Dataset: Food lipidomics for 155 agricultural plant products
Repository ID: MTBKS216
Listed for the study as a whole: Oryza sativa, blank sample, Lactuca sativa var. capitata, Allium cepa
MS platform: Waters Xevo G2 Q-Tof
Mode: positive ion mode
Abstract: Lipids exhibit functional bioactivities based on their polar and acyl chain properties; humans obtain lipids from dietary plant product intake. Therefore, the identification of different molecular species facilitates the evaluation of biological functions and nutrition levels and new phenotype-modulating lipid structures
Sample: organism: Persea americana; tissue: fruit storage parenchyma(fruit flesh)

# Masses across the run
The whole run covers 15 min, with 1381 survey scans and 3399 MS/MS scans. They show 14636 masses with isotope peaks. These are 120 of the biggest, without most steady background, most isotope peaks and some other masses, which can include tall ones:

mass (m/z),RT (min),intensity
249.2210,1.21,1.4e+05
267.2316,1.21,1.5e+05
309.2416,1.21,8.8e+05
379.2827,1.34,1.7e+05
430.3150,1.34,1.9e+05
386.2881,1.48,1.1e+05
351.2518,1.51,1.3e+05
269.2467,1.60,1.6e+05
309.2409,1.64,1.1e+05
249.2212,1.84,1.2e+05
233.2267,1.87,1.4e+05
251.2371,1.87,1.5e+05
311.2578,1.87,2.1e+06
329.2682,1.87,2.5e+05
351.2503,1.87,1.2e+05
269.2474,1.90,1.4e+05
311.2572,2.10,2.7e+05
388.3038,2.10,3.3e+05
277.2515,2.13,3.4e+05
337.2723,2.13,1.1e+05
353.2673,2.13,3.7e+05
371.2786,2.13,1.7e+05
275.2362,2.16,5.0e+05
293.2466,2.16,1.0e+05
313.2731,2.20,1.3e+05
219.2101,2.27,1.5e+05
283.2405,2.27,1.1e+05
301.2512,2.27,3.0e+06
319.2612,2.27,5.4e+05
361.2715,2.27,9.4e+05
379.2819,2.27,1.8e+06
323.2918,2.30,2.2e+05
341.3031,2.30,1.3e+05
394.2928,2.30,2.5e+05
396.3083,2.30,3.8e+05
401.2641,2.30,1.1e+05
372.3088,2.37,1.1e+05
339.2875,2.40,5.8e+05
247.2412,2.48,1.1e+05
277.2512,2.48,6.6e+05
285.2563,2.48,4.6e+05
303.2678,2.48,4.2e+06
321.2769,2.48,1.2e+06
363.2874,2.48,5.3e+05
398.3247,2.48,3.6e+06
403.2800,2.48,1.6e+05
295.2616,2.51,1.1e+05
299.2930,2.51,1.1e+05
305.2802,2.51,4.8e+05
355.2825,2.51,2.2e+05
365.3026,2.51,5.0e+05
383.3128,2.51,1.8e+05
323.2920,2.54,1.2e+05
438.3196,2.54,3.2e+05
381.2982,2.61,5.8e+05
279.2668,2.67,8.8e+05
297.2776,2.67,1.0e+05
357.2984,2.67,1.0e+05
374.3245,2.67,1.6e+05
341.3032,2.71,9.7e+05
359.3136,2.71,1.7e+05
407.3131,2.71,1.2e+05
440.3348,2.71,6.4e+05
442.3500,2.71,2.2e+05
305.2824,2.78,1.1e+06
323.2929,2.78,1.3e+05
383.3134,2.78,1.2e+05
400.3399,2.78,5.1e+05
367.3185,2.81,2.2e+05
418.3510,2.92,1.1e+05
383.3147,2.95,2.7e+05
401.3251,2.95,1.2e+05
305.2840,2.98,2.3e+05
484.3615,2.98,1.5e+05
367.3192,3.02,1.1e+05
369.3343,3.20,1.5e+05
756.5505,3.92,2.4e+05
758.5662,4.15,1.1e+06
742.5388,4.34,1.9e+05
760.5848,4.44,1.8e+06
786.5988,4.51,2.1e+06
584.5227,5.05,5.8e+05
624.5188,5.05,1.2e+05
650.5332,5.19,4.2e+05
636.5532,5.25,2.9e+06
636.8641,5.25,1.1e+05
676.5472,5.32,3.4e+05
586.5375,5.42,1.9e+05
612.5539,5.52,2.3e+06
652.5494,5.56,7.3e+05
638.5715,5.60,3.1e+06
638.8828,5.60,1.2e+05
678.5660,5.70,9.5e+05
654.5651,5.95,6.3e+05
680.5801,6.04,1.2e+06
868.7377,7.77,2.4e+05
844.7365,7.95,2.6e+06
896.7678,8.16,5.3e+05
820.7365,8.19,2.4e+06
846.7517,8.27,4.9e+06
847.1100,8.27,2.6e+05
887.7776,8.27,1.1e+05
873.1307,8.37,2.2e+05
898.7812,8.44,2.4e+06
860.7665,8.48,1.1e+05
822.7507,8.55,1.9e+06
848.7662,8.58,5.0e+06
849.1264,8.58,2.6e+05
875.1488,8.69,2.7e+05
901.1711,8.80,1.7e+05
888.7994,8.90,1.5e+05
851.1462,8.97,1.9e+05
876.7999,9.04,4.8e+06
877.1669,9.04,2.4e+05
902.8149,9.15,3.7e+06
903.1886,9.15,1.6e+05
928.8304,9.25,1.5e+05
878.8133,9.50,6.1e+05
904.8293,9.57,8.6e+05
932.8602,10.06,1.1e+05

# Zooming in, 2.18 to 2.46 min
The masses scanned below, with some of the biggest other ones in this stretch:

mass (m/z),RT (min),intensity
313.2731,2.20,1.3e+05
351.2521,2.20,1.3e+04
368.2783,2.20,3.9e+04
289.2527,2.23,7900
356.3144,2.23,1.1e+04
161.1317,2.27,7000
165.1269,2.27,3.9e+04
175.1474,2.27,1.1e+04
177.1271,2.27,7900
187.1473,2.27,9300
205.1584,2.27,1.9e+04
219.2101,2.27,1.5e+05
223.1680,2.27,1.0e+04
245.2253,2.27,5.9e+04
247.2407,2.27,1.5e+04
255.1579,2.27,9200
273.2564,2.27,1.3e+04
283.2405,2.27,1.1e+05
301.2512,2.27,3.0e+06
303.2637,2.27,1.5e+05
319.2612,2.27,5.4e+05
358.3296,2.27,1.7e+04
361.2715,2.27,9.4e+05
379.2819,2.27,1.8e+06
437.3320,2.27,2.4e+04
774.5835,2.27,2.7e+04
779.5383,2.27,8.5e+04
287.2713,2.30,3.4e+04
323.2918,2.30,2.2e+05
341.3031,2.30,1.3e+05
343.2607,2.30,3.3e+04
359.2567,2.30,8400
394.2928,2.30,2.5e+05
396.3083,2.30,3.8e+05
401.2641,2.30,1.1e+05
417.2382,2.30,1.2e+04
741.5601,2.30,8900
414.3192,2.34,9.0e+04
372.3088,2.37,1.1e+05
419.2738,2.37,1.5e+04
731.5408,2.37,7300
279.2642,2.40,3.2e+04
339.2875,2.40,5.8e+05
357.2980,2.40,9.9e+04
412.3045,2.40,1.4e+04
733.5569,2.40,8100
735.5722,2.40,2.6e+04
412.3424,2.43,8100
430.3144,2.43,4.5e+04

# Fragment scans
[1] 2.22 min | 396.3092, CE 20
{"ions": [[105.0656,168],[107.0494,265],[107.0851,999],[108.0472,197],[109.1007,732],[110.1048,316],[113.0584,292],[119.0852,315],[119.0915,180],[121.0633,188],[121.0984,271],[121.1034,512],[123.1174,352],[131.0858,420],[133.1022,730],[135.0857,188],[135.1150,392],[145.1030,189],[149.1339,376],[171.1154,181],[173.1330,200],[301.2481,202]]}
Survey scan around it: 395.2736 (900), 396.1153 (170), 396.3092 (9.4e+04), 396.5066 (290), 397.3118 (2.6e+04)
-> A weak lead: MG 20:4, C23H38O4, [M+NH4]+.

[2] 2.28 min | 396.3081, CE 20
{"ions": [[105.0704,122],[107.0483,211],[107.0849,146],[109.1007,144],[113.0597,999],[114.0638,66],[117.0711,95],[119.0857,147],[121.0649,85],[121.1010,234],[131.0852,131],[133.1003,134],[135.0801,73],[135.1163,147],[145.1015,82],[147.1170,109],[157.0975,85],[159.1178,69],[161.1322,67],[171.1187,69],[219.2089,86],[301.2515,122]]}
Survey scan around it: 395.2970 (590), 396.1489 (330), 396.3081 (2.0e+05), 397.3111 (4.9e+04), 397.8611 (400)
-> C23H42NO4+; most likely C23H38O4 as [M+NH4]+. No structure assigned.
Candidates for C23H38O4 [M+NH4]+, with the chance of each: Persenone A, CCCCCC=CCC=CCCCCCC=CC(=O)CC(O)COC(C)=O (0.32); CCC=CC=CC=CCCCCCCCCC1(C)CC(C)(CC(=O)O)OO1 (0.10); CCCC=CC=CCCCCCCCCC1(C)CC2(C)OC(=O)CC2OO1 (0.04); something else (0.54)
Peak assignments: 105.0704 C8H9+; 107.0483 C7H7O+; 107.0849 C8H11+; 109.1007 C8H13+; 113.0597 C6H9O2+; 119.0857 C9H11+; 121.0649 C8H9O+; 131.0852 C10H11+; 133.1003 C10H13+; 135.0801 C9H11O+; 145.1015 C11H13+; 147.1170 C11H15+; 159.1178 C12H15+; 161.1322 C12H17+; 301.2515 C21H33O+

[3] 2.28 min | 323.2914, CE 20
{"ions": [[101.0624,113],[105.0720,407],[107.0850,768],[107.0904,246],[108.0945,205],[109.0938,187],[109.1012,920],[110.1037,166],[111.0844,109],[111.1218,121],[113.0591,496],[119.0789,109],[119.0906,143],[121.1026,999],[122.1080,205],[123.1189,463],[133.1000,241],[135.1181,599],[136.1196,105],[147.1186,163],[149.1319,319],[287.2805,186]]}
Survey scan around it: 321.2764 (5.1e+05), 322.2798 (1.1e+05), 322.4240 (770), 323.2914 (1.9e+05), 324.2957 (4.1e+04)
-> Ion formula probably C21H39O2+. A better scan would help confirm this.

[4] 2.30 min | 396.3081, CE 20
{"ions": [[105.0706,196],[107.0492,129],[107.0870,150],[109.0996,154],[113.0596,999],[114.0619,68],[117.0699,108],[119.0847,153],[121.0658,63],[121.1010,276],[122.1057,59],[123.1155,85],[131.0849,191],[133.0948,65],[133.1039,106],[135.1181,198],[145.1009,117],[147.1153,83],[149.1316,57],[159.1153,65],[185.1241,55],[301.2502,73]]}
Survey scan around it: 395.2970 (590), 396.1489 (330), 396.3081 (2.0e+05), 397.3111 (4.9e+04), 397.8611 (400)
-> C23H42NO4+; most likely C23H38O4 as [M+NH4]+. No structure assigned.
Candidates for C23H38O4 [M+NH4]+, with the chance of each: Persenone A, CCCCCC=CCC=CCCCCCC=CC(=O)CC(O)COC(C)=O (0.32); CCC=CC=CC=CCCCCCCCCC1(C)CC(C)(CC(=O)O)OO1 (0.10); CCCC=CC=CCCCCCCCCC1(C)CC2(C)OC(=O)CC2OO1 (0.04); something else (0.54)
Peak assignments: 105.0706 C8H9+; 107.0492 C7H7O+; 113.0596 C6H9O2+; 117.0699 C9H9+; 119.0847 C9H11+; 121.0658 C8H9O+; 131.0849 C10H11+; 145.1009 C11H13+; 149.1316 C11H17+

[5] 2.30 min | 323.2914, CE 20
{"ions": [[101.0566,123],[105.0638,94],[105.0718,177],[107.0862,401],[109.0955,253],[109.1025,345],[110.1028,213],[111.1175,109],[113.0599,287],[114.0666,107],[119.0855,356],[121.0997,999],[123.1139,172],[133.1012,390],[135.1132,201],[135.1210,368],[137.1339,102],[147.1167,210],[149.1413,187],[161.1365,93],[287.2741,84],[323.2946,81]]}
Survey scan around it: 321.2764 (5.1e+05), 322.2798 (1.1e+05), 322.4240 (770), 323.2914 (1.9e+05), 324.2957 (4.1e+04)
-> Ion formula probably C21H39O2+. A better scan would help confirm this. Much of the strong signal is not assigned to this ion.

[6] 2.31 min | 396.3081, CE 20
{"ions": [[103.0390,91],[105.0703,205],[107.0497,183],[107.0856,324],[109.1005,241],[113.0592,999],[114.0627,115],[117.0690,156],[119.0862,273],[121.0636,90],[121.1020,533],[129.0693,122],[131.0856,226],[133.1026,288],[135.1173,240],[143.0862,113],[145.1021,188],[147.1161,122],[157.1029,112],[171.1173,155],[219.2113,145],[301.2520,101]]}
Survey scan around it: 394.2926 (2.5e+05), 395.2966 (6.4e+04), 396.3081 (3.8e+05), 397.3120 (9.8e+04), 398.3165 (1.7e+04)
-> C23H42NO4+; most likely C23H38O4 as [M+NH4]+. No structure assigned.
Candidates for C23H38O4 [M+NH4]+, with the chance of each: Persenone A, CCCCCC=CCC=CCCCCCC=CC(=O)CC(O)COC(C)=O (0.32); CCC=CC=CC=CCCCCCCCCC1(C)CC(C)(CC(=O)O)OO1 (0.10); CCCC=CC=CCCCCCCCCC1(C)CC2(C)OC(=O)CC2OO1 (0.04); something else (0.54)
Peak assignments: 103.0390 C4H7O3+; 105.0703 C8H9+; 107.0497 C7H7O+; 107.0856 C8H11+; 109.1005 C8H13+; 113.0592 C6H9O2+; 117.0690 C9H9+; 119.0862 C9H11+; 129.0693 C10H9+; 131.0856 C10H11+; 143.0862 C11H11+; 145.1021 C11H13+; 147.1161 C11H15+; 171.1173 C13H15+; 219.2113 C16H27+; 301.2520 C21H33O+

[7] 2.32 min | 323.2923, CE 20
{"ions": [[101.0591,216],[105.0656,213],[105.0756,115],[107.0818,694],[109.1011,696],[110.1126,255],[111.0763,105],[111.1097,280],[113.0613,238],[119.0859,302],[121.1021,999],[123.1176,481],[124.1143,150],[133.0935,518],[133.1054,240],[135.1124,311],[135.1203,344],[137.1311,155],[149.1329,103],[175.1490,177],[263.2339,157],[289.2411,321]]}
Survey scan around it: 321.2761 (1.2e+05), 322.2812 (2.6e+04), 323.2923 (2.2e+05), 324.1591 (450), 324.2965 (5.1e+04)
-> Ion formula probably C21H39O2+. Much of the strong signal is not assigned to this ion.

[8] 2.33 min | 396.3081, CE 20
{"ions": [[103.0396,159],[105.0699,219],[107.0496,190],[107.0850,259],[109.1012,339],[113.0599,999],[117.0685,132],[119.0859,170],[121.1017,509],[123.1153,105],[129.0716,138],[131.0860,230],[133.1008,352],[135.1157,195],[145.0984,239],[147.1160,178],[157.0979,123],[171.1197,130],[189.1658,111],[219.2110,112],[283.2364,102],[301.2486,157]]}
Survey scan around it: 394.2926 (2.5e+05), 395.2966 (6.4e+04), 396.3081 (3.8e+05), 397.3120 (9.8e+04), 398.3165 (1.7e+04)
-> C23H42NO4+; most likely C23H38O4 as [M+NH4]+. No structure assigned.
Candidates for C23H38O4 [M+NH4]+, with the chance of each: Persenone A, CCCCCC=CCC=CCCCCCC=CC(=O)CC(O)COC(C)=O (0.32); CCC=CC=CC=CCCCCCCCCC1(C)CC(C)(CC(=O)O)OO1 (0.10); CCCC=CC=CCCCCCCCCC1(C)CC2(C)OC(=O)CC2OO1 (0.04); something else (0.54)
Peak assignments: 103.0396 C4H7O3+; 105.0699 C8H9+; 107.0496 C7H7O+; 107.0850 C8H11+; 109.1012 C8H13+; 113.0599 C6H9O2+; 119.0859 C9H11+; 131.0860 C10H11+; 133.1008 C10H13+; 147.1160 C11H15+; 219.2110 C16H27+

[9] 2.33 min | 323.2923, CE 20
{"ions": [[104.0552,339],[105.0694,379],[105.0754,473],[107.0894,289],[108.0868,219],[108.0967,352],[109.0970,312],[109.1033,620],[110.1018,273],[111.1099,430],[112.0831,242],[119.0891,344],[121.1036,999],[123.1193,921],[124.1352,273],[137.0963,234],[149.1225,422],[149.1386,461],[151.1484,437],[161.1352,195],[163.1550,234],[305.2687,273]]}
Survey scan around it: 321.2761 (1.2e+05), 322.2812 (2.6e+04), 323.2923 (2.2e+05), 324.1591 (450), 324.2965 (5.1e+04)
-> Ion formula probably C21H39O2+. A better scan would help confirm this. Much of the strong signal is not assigned to this ion.

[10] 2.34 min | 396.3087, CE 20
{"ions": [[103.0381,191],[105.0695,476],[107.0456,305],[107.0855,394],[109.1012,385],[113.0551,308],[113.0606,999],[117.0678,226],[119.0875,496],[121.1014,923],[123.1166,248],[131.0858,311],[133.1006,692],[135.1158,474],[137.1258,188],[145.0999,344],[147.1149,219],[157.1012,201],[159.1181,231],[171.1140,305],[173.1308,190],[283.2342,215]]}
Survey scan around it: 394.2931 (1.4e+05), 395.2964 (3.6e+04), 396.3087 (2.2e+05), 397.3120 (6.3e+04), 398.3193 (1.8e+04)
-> C23H42NO4+; most likely C23H38O4 as [M+NH4]+. No structure assigned.
Candidates for C23H38O4 [M+NH4]+, with the chance of each: Persenone A, CCCCCC=CCC=CCCCCCC=CC(=O)CC(O)COC(C)=O (0.32); CCC=CC=CC=CCCCCCCCCC1(C)CC(C)(CC(=O)O)OO1 (0.10); CCCC=CC=CCCCCCCCCC1(C)CC2(C)OC(=O)CC2OO1 (0.04); something else (0.54)
Peak assignments: 103.0381 C4H7O3+; 105.0695 C8H9+; 107.0855 C8H11+; 109.1012 C8H13+; 113.0606 C6H9O2+; 131.0858 C10H11+; 133.1006 C10H13+; 157.1012 C12H13+

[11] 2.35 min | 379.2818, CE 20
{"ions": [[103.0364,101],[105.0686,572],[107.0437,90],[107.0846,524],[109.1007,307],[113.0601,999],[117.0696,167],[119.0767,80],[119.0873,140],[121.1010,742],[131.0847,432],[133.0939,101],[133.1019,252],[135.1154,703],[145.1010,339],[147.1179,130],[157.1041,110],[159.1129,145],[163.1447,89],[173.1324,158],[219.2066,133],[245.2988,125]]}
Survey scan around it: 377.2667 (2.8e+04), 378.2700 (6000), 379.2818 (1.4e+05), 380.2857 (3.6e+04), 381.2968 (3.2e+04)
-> Appears at about the same time as scan 1, and the two masses fit one molecule, C23H38O4, as [M+NH4]+ there and [M+H]+ here. That would make the ion C23H39O4+.
Peak assignments: 107.0846 C8H11+; 109.1007 C8H13+; 113.0601 C6H9O2+; 117.0696 C9H9+; 131.0847 C10H11+; 133.1019 C10H13+; 145.1010 C11H13+; 147.1179 C11H15+; 173.1324 C13H17+

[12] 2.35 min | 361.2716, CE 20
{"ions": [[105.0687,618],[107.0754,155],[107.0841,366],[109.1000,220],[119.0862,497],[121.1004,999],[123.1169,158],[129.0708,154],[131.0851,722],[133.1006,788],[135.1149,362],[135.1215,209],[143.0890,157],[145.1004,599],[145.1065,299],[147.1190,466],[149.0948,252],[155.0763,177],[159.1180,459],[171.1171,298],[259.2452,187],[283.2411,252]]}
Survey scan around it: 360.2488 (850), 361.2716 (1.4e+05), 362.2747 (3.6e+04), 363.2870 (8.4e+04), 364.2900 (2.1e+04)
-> Ion formula probably C21H38NaO3+. This ion alone may not settle the call.
Peak assignments: 119.0862 C9H11+; 129.0708 C10H9+; 131.0851 C10H11+; 133.1006 C10H13+; 145.1004 C11H13+; 149.0948 C8H14NaO+; 171.1171 C13H15+

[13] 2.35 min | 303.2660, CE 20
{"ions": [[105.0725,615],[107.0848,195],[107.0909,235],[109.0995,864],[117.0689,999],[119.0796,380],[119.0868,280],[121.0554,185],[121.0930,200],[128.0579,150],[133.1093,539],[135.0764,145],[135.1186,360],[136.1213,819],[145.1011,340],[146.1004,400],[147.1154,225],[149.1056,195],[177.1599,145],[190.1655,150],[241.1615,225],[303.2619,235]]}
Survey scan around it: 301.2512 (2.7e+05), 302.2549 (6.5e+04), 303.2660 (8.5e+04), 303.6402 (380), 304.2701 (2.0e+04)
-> Ion formula probably C21H35O+. Much of the strong signal is not assigned to this ion.

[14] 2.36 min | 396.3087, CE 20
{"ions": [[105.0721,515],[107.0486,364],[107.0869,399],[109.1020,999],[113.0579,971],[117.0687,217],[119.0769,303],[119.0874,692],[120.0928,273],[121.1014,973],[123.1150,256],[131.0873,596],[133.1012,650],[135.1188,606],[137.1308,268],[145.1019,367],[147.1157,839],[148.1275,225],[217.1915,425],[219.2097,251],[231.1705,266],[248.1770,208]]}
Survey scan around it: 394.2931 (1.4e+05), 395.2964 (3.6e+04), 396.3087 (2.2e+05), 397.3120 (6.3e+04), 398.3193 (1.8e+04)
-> Ion formula probably C23H42NO4+. A better scan would help confirm this.

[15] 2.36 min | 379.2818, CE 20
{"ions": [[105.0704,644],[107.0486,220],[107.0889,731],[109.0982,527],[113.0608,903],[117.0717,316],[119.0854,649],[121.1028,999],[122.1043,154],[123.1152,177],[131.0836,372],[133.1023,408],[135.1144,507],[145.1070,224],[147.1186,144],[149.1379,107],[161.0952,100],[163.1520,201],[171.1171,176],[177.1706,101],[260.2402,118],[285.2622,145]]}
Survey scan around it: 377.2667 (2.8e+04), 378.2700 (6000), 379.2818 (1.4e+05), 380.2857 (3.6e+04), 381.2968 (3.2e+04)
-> Appears at about the same time as scan 1, and together they fit one molecule, C23H38O4, as [M+NH4]+ there and [M+H]+ here. So this ion is probably C23H39O4+.

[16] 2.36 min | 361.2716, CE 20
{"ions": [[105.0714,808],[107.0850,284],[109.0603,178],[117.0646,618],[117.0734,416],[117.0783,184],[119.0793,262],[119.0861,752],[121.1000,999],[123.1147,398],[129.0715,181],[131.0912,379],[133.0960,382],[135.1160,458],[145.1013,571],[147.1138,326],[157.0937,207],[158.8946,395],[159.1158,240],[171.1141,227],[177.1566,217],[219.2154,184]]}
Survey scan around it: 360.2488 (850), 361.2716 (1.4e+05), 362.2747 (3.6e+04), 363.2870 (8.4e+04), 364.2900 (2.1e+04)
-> Fragments with one fitting formula: 145.1013 C11H13+, 119.0861 C9H11+, 107.0850 C8H11+.

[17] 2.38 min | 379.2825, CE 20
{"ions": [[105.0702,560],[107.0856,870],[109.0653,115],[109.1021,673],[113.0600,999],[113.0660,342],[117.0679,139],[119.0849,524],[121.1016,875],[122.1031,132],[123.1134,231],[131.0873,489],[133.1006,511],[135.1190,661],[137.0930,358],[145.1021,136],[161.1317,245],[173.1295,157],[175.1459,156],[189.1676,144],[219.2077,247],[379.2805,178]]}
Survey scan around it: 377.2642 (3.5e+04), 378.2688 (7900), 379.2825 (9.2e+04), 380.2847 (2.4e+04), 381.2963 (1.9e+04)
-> Comes out with scan 1, and together they fit one molecule, C23H38O4, as [M+NH4]+ there and [M+H]+ here. That would make the ion C23H39O4+.
Peak assignments: 105.0702 C8H9+; 107.0856 C8H11+; 109.0653 C7H9O+; 109.1021 C8H13+; 113.0600 C6H9O2+; 119.0849 C9H11+; 133.1006 C10H13+; 145.1021 C11H13+; 161.1317 C12H17+; 379.2805 precursor

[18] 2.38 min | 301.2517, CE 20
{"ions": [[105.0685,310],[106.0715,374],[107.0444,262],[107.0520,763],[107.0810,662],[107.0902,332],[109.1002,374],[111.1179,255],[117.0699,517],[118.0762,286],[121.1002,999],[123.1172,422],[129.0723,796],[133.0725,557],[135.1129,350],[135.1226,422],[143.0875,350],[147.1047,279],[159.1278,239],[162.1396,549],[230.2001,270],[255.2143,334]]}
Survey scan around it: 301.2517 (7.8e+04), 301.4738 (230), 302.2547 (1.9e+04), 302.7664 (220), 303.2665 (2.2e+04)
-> Ion formula probably C21H33O+. Much of the strong signal is not assigned to this ion.

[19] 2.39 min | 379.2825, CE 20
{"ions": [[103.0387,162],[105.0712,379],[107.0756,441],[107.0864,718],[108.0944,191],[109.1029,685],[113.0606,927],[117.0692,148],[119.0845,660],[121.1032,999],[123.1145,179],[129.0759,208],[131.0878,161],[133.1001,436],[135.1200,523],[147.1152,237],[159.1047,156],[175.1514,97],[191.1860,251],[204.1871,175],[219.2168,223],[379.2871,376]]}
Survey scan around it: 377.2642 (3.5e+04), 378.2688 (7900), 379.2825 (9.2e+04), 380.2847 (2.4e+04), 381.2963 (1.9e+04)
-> Elutes with scan 1, and together they fit one molecule, C23H38O4, as [M+NH4]+ there and [M+H]+ here. Without that clue: Ion formula probably C21H40NaO4+. This ion alone may not settle the call.

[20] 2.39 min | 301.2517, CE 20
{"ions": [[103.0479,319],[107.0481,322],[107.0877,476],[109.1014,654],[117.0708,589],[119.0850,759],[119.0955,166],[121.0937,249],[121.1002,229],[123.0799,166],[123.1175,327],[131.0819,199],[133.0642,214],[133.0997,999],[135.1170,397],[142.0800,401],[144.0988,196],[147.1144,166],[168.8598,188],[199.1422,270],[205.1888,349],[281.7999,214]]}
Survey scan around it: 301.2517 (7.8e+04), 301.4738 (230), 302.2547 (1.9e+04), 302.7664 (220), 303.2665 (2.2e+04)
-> The ion is C21H33O+. Much of the strong signal is not assigned to this ion.

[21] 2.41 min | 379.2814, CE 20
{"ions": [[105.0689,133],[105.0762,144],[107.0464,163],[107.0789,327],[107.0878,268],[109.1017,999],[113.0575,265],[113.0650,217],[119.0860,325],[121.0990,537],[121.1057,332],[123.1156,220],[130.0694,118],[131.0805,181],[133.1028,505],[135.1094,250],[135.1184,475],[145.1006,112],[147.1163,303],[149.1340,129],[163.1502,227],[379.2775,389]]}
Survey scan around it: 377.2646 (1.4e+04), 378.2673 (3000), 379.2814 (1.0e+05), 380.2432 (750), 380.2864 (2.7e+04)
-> Elutes with scan 1, and the two masses fit one molecule, C23H38O4, as [M+NH4]+ there and [M+H]+ here. The ion is then C23H39O4+.

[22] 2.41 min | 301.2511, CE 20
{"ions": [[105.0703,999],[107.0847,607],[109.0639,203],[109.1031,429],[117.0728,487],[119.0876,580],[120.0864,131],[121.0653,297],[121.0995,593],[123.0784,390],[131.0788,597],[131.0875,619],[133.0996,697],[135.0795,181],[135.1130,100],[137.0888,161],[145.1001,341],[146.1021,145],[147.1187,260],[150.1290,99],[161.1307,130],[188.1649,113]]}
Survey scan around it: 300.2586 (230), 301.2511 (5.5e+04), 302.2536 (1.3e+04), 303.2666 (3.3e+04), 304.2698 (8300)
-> Ion formula probably C21H33O+. A better scan would help confirm this. Much of the strong signal is not assigned to this ion.

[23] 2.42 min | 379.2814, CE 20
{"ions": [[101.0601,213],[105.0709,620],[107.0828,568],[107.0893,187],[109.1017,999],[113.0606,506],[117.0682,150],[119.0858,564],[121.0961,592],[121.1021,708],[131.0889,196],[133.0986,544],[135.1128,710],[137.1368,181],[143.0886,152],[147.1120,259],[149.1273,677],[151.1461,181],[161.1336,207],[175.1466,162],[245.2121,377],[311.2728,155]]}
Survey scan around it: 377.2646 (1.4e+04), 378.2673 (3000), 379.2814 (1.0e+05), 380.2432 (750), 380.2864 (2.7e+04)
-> This mass peaks at the same time as that of scan 1, and together they fit one molecule, C23H38O4, as [M+NH4]+ there and [M+H]+ here. So this ion is probably C23H39O4+.

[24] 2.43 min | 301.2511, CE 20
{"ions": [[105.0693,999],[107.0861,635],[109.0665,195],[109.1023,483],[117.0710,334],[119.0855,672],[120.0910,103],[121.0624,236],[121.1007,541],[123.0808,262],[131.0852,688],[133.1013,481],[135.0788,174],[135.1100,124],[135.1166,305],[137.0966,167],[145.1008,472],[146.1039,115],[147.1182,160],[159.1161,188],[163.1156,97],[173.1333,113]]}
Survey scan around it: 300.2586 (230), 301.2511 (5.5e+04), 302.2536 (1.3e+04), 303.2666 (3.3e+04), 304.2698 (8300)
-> Ion formula probably C21H33O+. A better scan would help confirm this.
Peak assignments: 105.0693 C8H9+; 107.0861 C8H11+; 119.0855 C9H11+; 123.0808 C8H11O+; 131.0852 C10H11+; 133.1013 C10H13+; 137.0966 C9H13O+; 145.1008 C11H13+; 159.1161 C12H15+; 173.1333 C13H17+

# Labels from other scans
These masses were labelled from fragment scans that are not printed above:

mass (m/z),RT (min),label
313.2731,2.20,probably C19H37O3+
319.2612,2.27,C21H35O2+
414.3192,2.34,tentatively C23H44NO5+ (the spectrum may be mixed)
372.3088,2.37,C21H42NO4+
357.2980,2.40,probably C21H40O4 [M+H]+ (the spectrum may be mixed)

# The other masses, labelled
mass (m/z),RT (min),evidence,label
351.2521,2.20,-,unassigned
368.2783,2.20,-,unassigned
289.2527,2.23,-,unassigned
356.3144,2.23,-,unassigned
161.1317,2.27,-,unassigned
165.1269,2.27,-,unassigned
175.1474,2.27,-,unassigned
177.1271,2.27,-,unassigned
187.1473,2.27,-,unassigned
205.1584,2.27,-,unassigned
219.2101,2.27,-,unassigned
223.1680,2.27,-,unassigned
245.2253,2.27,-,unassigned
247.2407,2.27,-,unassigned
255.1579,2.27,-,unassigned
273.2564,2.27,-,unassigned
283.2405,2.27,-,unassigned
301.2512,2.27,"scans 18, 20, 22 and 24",tentatively C21H33O+ (the spectrum may be mixed)
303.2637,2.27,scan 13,tentatively C21H35O+ (the spectrum may be mixed)
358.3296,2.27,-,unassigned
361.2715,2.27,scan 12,tentatively C21H38NaO3+
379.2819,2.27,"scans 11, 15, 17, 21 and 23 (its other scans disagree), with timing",probably [M+H]+ of the molecule that gives 396.3083 (tentatively MG 20:4)
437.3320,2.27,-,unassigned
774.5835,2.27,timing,probably [2M+NH4]+ of the molecule that gives 396.3083 (tentatively MG 20:4)
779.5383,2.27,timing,probably [2M+Na]+ of the molecule that gives 396.3083 (tentatively MG 20:4)
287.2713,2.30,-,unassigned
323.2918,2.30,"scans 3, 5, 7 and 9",tentatively C21H39O2+
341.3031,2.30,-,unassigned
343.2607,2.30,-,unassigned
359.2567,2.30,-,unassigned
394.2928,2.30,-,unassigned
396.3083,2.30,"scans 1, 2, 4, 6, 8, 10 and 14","tentatively MG 20:4, C23H38O4 [M+NH4]+"
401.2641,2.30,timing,probably [M+Na]+ of the molecule that gives 396.3083 (tentatively MG 20:4)
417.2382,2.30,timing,probably [M+K]+ of the molecule that gives 396.3083 (tentatively MG 20:4)
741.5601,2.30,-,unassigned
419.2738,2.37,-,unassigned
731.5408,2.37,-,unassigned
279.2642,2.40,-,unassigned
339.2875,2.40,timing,probably [M+H-H2O]+ of the molecule that gives 357.2980 (C21H40O4)
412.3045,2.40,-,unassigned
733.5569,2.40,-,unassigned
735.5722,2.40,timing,probably [2M+Na]+ of the molecule that gives 357.2980 (C21H40O4)
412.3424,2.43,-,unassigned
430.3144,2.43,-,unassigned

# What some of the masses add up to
- At 2.30 min, 6 masses probably come from one molecule, tentatively MG 20:4 (C23H38O4): 396.3083 [M+NH4]+, 379.2819 [M+H]+, 401.2641 [M+Na]+, 417.2382 [M+K]+, 779.5383 [2M+Na]+ and 774.5835 [2M+NH4]+.
- At 2.40 min, 3 masses probably come from one molecule, C21H40O4: 357.2980 [M+H]+, 339.2875 [M+H-H2O]+ and 735.5722 [2M+Na]+.